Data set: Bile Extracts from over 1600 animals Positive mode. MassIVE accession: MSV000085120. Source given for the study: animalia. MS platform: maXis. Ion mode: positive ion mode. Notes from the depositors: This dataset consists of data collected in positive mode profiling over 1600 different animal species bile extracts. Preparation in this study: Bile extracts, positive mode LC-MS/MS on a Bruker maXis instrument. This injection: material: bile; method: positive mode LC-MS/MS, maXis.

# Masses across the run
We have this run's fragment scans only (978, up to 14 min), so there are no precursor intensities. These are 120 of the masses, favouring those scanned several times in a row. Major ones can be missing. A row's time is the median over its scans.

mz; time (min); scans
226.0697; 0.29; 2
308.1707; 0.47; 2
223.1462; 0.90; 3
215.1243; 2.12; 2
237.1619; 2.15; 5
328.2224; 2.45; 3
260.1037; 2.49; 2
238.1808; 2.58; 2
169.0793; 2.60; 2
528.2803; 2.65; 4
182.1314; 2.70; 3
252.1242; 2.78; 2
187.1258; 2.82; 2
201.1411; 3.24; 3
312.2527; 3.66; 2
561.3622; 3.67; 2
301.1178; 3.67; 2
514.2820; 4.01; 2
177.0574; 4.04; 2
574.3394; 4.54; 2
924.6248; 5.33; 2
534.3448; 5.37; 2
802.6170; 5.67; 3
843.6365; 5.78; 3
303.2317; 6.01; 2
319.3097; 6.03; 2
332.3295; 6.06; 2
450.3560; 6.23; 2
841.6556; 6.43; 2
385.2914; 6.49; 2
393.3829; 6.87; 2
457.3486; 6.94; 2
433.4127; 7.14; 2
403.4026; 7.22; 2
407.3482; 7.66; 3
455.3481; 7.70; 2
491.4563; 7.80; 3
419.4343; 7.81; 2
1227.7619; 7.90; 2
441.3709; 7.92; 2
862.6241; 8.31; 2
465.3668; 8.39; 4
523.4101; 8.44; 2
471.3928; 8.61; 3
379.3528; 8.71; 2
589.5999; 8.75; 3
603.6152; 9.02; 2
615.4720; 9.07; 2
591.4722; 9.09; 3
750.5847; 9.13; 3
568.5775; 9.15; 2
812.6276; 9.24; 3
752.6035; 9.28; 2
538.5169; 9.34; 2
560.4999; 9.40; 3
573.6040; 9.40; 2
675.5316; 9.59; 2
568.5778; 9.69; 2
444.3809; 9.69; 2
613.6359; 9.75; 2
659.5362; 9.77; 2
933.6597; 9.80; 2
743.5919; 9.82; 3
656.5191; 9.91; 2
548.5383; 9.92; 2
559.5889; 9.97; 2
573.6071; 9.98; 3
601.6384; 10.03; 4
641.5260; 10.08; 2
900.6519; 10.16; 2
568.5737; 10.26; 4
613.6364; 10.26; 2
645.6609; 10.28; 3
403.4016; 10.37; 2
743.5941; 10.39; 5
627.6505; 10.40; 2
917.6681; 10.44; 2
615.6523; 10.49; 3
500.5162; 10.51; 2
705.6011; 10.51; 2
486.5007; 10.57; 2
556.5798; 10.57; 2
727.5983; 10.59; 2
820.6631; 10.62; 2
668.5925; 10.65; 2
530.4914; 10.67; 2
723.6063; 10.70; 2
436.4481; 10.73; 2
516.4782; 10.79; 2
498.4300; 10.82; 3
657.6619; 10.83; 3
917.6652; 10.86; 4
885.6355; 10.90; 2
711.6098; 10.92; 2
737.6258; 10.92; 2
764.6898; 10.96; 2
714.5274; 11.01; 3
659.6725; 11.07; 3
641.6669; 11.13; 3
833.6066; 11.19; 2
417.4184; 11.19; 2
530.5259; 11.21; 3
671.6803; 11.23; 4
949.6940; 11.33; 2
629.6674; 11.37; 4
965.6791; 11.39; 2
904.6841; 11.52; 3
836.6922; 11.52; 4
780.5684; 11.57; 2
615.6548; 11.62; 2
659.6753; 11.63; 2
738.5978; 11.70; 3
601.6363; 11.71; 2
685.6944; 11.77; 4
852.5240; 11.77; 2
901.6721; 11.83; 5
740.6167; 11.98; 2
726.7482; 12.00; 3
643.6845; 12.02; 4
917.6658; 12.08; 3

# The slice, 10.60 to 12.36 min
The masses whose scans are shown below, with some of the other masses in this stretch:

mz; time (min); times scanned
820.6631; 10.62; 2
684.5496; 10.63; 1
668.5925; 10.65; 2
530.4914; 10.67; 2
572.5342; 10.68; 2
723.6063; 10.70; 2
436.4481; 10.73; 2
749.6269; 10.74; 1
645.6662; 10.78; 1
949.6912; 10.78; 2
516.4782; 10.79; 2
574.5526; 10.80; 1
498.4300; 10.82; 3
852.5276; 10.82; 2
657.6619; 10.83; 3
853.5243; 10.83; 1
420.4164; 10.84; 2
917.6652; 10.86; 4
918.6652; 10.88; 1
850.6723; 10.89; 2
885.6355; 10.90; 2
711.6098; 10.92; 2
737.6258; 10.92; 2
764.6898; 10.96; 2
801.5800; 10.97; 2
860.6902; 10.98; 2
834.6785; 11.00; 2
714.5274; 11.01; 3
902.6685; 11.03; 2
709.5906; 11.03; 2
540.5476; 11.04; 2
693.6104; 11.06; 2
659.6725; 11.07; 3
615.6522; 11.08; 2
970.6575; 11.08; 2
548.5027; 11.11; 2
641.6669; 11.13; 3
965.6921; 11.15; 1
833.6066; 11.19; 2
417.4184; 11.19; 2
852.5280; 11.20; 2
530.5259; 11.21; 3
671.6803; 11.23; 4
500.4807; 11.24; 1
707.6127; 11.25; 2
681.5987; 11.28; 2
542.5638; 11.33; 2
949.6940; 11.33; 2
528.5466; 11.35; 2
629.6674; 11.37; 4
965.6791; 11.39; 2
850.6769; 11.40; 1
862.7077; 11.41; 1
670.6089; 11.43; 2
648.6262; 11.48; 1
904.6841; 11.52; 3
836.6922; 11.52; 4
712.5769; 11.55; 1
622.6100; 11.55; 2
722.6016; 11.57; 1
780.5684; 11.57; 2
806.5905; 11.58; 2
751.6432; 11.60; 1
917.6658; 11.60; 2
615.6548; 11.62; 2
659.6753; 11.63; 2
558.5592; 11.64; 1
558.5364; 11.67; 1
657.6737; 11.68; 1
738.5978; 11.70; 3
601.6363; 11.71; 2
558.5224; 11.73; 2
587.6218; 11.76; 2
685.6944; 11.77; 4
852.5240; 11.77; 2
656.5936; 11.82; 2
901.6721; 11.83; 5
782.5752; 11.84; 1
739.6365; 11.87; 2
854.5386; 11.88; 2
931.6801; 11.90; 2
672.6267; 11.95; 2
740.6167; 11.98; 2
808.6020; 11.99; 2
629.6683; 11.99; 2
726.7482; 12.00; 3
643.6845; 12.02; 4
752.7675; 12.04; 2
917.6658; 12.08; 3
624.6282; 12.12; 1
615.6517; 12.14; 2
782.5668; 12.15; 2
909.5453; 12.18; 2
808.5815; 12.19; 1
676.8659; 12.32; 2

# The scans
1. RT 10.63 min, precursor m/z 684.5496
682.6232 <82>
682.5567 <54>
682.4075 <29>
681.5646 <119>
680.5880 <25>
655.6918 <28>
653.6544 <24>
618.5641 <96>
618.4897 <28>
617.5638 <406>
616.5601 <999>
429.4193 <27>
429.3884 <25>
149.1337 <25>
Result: Likely inorganic or metal-containing ion. (p = 0.80)

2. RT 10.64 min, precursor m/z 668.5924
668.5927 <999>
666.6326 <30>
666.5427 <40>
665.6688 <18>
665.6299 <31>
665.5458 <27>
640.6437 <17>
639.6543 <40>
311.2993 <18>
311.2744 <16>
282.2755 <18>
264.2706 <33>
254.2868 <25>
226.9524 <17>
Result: Best ion formula, uncertain: C44H78NO3+. This scan alone may not settle the call.

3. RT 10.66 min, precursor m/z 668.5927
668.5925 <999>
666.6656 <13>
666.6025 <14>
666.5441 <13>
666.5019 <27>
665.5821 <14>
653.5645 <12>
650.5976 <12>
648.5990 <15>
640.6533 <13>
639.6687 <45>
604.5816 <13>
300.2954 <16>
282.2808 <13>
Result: Best ion formula, uncertain: C44H78NO3+. This scan alone may not settle the call.

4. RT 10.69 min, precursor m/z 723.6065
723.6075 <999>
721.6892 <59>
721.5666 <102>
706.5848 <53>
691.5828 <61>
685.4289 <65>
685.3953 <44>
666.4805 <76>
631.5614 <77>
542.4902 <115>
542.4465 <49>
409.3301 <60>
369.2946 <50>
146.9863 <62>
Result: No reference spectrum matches. No formula scored well. Mass differences fit NH3 to 706.5848, CH4O to 691.5828.

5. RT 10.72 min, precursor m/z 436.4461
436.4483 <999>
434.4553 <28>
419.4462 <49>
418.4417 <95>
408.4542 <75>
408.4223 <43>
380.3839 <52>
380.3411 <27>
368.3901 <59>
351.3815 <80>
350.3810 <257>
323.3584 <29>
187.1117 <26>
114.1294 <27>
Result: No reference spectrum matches. No formula scored well. Mass differences fit CO to 408.4542, C4H8 to 380.3839.

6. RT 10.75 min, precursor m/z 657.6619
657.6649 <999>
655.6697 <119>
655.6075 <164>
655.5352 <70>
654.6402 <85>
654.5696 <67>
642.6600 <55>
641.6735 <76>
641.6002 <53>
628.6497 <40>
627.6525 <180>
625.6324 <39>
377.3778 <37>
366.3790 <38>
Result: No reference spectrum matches. No formula scored well. Mass differences fit CH2O to 627.6525.

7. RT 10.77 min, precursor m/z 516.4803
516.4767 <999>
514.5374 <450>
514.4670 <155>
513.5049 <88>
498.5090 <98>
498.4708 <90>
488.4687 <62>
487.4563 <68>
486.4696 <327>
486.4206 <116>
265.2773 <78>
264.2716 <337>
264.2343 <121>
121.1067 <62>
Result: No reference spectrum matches. No formula scored well. Mass differences fit H2O to 498.4708, CH2O to 486.4696.

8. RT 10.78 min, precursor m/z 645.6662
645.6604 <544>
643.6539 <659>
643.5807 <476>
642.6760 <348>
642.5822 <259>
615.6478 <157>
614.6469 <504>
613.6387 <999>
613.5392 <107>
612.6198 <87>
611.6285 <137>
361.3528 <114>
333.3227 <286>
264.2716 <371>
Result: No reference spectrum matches. Candidate ion formulas, none certain: C43H85N2O+, score 0.13.

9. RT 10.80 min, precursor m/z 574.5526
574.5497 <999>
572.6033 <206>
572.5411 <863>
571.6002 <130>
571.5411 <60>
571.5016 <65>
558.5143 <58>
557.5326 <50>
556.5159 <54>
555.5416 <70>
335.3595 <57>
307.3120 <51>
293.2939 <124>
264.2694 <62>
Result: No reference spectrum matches. Candidate ion formulas, none certain: C38H72NO2+, score 0.18.

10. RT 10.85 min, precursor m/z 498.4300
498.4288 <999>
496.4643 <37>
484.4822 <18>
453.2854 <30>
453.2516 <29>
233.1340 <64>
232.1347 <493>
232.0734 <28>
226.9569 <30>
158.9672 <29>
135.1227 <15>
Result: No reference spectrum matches. Candidate ion formulas, none certain: C33H56NO2+, score 0.75. If right, neutral C33H55NO2, [M+H]+. Under C33H56NO2+: fragments: 233.1340 C18H17+, 232.1347 C14H18NO2+.

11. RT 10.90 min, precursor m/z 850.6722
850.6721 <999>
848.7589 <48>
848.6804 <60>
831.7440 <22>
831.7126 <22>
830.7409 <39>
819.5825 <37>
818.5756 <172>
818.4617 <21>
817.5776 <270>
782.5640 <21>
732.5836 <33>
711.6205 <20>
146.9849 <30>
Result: Best ion formula, uncertain: C48H93NNaO9+. Another ion of the same compound would help confirm this.

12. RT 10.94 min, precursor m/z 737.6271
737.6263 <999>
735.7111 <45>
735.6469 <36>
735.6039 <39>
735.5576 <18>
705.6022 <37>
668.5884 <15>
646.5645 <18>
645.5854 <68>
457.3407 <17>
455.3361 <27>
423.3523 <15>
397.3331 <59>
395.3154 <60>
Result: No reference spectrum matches. No formula scored well. Mass differences fit CH4O to 705.6022, C3H9NO2 to 646.5645.

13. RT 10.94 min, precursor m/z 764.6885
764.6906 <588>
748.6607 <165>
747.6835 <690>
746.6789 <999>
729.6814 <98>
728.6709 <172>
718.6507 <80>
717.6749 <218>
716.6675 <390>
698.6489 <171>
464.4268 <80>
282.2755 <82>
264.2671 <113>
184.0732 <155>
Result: Likely the lipid Cer 51:7;O2 (C51H89NO3, [M+H]+). (p = 0.74).
Annotated peaks:
  264.2671: C18H34N+
  464.4268: C33H54N+
  698.6489: C46H84NO3+
  716.6675: C50H86NO+
  717.6749: C50H87NO+•
  718.6507: C49H84NO2+
  728.6709: C51H86NO+
  746.6789: C51H88NO2+
  747.6835: C51H89NO2+•
  748.6607: C50H86NO3+
  764.6906: C51H90NO3+ (precursor)

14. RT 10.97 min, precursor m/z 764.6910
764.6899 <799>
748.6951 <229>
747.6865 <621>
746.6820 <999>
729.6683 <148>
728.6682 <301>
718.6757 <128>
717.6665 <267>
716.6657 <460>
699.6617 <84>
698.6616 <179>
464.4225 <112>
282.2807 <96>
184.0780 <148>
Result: Likely the lipid Cer 51:7;O2 (C51H89NO3, [M+H]+). (p = 0.74).
Annotated peaks:
  282.2807: C18H36NO+
  698.6616: C50H84N+
  699.6617: C47H87O3+
  716.6657: C50H86NO+
  728.6682: C51H86NO+
  746.6820: C51H88NO2+
  747.6865: C51H89NO2+•
  764.6899: C51H90NO3+ (precursor)

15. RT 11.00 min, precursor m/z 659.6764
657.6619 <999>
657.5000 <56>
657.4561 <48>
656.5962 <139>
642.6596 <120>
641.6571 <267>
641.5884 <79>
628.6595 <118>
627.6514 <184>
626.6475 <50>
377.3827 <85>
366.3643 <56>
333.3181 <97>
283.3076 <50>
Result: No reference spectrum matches. Candidate ion formulas, none certain: C44H87N2O+, score 0.13. Mass differences fit CH4O to 627.6514.

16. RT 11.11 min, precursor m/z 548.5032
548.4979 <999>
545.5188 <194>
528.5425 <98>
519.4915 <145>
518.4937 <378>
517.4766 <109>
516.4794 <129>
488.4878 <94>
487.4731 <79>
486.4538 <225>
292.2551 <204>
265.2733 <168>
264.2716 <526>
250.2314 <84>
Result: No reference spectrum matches. No formula scored well. Mass differences fit CH2O to 518.4937, CH4O to 516.4794.

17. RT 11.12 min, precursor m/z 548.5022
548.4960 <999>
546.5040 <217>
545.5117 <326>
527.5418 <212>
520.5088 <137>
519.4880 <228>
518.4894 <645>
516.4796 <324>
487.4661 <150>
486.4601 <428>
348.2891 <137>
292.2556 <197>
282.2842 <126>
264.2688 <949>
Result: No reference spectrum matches. No formula scored well. Mass differences fit CO to 520.5088, CH4O to 516.4796.

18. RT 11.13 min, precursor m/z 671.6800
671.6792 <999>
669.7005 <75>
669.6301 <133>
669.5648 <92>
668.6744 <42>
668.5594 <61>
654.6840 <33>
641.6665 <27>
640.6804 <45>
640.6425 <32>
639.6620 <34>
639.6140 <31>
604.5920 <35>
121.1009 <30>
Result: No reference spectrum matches. No formula scored well. Mass differences fit CH5N to 640.6425. Fragments with one fitting formula: 121.1009 C9H13+.

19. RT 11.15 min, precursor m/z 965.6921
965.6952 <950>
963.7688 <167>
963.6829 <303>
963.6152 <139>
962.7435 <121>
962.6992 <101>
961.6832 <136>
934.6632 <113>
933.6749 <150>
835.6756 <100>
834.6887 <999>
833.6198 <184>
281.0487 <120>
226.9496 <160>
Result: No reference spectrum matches. No formula scored well. Mass differences fit CH4O to 933.6749.

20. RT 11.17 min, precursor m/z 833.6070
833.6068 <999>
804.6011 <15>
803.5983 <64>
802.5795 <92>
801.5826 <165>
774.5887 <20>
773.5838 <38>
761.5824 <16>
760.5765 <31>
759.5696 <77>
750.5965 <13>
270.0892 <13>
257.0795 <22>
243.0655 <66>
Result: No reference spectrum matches. No formula scored well. Mass differences fit CH2O to 803.5983, CH4O to 801.5826.

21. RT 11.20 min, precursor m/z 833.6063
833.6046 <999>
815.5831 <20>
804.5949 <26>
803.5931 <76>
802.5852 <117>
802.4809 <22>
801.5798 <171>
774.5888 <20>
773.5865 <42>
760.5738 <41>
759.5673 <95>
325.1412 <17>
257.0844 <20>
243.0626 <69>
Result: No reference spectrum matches. No formula scored well. Mass differences fit CH4O to 801.5798, C2H4O2 to 773.5865.

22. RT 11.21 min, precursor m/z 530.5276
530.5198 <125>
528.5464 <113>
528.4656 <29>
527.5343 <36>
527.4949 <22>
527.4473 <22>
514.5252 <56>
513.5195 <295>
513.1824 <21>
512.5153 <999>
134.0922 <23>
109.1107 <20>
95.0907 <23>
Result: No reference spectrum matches. Candidate ion formulas, none certain: C36H68NO+, score 0.62.

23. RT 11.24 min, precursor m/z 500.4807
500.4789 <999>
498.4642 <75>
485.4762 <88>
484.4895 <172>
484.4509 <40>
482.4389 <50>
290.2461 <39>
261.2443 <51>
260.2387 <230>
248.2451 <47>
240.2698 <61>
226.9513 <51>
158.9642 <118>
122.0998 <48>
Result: Best ion formula, uncertain: C34H62NO+.

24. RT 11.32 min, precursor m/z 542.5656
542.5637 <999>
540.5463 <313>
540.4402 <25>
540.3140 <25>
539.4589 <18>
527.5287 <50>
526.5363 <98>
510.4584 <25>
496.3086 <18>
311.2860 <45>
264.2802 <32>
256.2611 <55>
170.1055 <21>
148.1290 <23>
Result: Best ion formula, uncertain: C38H72N+.

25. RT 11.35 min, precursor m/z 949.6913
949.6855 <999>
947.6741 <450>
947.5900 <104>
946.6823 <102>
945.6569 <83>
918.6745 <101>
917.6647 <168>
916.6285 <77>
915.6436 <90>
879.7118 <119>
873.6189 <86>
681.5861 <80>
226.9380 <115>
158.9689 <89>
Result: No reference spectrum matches. No formula scored well. Mass differences fit CH4O to 917.6647.

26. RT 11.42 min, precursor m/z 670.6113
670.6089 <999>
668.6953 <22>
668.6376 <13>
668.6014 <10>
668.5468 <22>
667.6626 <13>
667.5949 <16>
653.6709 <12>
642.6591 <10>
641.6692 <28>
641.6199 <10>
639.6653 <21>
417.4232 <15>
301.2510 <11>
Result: Best ion formula, uncertain: C44H80NO3+. This scan alone may not settle the call.

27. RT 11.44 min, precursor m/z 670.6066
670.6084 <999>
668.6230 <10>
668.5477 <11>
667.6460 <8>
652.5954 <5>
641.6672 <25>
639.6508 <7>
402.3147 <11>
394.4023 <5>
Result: Best ion formula, uncertain: C44H80NO3+. This scan alone may not settle the call.

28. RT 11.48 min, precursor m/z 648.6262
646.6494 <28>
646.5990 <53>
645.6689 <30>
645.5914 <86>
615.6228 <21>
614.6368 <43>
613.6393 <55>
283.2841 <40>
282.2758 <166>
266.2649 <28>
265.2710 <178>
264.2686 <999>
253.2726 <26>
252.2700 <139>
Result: Likely the lipid Cer 42:2;O2 (C42H81NO3, [M+H]+). This scan alone may not settle the call. (p = 0.71).
Annotated peaks:
  252.2700: C17H34N+
  264.2686: C18H34N+

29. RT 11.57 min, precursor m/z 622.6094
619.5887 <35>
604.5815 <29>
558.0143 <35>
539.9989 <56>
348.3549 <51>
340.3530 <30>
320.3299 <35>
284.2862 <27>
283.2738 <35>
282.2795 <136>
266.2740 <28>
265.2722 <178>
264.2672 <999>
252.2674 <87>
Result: Level 3: Cer 18:1;O2/22:0 | C40H79NO3 | [M+H]+.
Annotated peaks:
  252.2674: C17H34N+
  264.2672: C18H34N+
  282.2795: C18H36NO+

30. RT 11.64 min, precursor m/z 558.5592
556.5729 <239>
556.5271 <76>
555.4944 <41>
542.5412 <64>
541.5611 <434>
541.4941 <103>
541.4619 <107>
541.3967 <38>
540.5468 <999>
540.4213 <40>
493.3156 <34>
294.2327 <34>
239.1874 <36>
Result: Best ion formula, uncertain: C38H72NO+. (p = 0.66).
Annotated peaks:
  540.5468: C38H70N+
  541.5611: C38H71N+•

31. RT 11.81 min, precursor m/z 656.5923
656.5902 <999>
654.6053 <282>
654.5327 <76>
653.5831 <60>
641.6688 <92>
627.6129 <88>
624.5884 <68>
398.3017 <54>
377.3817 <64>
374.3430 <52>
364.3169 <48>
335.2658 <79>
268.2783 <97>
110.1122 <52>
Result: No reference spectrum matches. No formula scored well.

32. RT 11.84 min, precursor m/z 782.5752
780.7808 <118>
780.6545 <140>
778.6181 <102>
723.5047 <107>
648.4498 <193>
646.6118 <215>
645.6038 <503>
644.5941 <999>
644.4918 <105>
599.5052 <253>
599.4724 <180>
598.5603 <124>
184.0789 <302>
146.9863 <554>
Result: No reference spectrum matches. No formula scored well. Mass differences fit C3H9N to 723.5047.

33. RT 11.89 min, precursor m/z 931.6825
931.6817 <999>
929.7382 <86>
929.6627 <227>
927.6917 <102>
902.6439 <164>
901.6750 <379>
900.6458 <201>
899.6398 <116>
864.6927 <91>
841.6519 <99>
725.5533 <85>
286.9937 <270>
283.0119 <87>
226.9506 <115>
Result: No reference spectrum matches. No formula scored well. Mass differences fit CH2O to 901.6750, CH5N to 900.6458.

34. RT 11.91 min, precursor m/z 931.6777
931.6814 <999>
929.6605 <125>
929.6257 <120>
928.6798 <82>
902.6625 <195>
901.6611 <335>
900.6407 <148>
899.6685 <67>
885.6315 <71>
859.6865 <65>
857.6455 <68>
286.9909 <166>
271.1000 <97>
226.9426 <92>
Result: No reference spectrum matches. No formula scored well. Mass differences fit CH5N to 900.6407.

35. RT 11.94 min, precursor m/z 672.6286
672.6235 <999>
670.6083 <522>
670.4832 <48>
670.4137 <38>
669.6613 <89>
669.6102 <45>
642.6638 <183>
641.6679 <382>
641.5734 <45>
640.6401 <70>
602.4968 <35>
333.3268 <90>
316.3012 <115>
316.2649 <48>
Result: Likely inorganic or metal-containing ion. This scan alone may not settle the call. (p = 0.72)

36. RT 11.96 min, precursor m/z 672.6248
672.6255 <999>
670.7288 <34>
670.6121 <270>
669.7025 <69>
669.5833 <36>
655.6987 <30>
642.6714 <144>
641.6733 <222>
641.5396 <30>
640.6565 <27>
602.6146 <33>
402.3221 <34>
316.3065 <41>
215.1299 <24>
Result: Likely inorganic or metal-containing ion. This scan alone may not settle the call. (p = 0.74)

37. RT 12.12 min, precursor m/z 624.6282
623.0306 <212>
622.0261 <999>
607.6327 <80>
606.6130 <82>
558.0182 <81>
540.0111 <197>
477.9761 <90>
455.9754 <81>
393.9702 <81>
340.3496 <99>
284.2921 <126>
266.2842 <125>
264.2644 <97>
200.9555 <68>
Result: Best ion formula, uncertain: C40H82NO3+. Much of the strong signal is not assigned to this ion.

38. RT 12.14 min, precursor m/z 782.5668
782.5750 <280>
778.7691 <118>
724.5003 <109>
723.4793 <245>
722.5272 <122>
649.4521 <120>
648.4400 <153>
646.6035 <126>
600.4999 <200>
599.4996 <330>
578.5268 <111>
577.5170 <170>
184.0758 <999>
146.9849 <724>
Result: C44H81NO8P+; most likely C44H80NO8P as [M+H]+. No structure assigned. (p = 0.88).
Annotated peaks:
  146.9849: C4H4O4P+
  184.0758: C12H10NO+
  577.5170: C37H69O4+
  600.4999: C38H66NO4+
  722.5272: C42H75O7P+•
  724.5003: C41H73O8P+•
  782.5750: C44H81NO8P+ (precursor)

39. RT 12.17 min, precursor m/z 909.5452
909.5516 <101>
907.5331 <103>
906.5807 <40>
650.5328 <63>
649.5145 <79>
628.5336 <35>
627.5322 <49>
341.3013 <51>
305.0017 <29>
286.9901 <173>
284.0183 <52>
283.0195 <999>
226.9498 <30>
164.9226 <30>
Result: C47H83NaO13P+; most likely C47H83O13P as [M+Na]+. No structure assigned. (p = 0.79)

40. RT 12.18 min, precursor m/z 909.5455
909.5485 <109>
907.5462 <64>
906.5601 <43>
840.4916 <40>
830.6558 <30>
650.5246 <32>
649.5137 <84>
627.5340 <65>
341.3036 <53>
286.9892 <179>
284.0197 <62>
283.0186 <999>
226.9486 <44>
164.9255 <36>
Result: C47H83NaO13P+; most likely C47H83O13P as [M+Na]+. No structure assigned. (p = 0.80).
Annotated peaks:
  283.0186: C6H13NaO9P+
  341.3036: C21H41O3+
  909.5485: C47H83NaO13P+ (precursor)

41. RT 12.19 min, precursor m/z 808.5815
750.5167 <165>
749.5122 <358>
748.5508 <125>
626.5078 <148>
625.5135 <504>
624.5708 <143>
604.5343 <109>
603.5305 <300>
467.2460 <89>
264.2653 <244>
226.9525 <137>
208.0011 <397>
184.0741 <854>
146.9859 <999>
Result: Best ion formula, uncertain: C44H84NNaO8P+. (p = 0.66).
Annotated peaks:
  264.2653: C16H35NNa+
  749.5122: C41H75NaO8P+

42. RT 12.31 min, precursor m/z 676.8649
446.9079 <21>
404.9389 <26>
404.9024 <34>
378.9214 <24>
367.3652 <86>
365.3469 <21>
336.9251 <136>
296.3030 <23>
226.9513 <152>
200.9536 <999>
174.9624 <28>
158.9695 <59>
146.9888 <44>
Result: Likely inorganic or metal-containing ion. (p = 0.80)

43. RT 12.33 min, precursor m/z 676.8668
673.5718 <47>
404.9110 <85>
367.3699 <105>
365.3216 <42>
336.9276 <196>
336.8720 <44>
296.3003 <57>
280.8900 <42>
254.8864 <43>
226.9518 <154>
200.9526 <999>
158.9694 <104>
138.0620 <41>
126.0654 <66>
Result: Likely inorganic or metal-containing ion. (p = 0.80)

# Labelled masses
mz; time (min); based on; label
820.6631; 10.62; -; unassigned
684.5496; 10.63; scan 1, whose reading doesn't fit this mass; unassigned
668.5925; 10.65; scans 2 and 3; tentatively C44H78NO3+
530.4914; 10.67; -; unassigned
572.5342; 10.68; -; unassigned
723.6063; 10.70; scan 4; unassigned
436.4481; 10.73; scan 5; unassigned
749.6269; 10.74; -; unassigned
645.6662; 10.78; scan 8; unassigned
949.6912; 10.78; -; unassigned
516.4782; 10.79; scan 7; unassigned
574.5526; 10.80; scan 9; unassigned
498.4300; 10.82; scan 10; unassigned
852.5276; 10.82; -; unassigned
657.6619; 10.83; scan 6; unassigned
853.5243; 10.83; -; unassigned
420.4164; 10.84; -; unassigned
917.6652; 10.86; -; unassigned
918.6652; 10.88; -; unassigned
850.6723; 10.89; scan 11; tentatively C48H93NNaO9+
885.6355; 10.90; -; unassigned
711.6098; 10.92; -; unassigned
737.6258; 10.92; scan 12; unassigned
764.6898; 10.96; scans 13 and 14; likely Cer 51:7;O2, C51H89NO3 [M+H]+
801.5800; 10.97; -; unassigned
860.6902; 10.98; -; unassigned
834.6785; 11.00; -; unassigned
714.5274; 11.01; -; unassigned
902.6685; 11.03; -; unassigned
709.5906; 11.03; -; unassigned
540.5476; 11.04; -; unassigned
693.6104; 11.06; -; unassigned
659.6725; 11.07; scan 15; unassigned
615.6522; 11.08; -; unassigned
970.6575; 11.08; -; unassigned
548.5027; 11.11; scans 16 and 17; unassigned
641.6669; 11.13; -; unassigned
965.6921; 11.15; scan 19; unassigned
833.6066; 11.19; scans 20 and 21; unassigned
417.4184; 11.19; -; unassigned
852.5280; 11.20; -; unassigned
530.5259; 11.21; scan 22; unassigned
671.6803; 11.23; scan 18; unassigned
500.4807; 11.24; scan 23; tentatively C34H62NO+
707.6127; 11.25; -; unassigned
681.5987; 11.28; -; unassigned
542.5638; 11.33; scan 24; tentatively C38H72N+
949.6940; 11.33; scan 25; unassigned
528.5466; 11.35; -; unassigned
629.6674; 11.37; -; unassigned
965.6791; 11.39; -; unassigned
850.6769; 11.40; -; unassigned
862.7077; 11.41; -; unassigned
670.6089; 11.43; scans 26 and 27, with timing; tentatively C44H80NO3+, though it may just be [M+Na]+ of the molecule that gives 648.6262 (likely Cer 42:2;O2)
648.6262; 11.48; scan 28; likely Cer 42:2;O2, C42H81NO3 [M+H]+
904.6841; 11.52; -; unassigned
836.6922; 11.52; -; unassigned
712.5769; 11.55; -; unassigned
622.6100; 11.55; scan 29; Cer 18:1;O2/22:0, C40H79NO3 [M+H]+
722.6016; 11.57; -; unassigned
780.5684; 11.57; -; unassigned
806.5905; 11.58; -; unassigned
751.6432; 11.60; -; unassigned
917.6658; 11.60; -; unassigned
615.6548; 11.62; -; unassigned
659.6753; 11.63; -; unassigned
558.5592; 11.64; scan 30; tentatively C38H72NO+
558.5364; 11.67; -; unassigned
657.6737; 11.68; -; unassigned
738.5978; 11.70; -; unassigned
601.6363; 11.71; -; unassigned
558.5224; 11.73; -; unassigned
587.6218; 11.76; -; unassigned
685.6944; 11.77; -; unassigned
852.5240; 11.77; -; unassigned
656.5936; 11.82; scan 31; unassigned
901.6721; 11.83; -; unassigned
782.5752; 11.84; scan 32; unassigned
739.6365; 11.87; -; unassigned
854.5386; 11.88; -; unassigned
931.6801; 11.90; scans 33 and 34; unassigned
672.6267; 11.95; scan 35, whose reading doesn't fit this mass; unassigned
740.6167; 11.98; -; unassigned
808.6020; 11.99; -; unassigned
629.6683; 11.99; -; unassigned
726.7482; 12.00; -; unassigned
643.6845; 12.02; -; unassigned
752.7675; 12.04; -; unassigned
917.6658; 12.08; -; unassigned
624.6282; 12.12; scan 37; tentatively C40H82NO3+ (the spectrum may be mixed)
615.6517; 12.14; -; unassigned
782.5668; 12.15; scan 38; probably C44H80NO8P [M+H]+
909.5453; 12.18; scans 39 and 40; probably C47H83O13P [M+Na]+
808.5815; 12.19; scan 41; tentatively C44H84NNaO8P+
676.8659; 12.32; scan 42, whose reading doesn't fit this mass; unassigned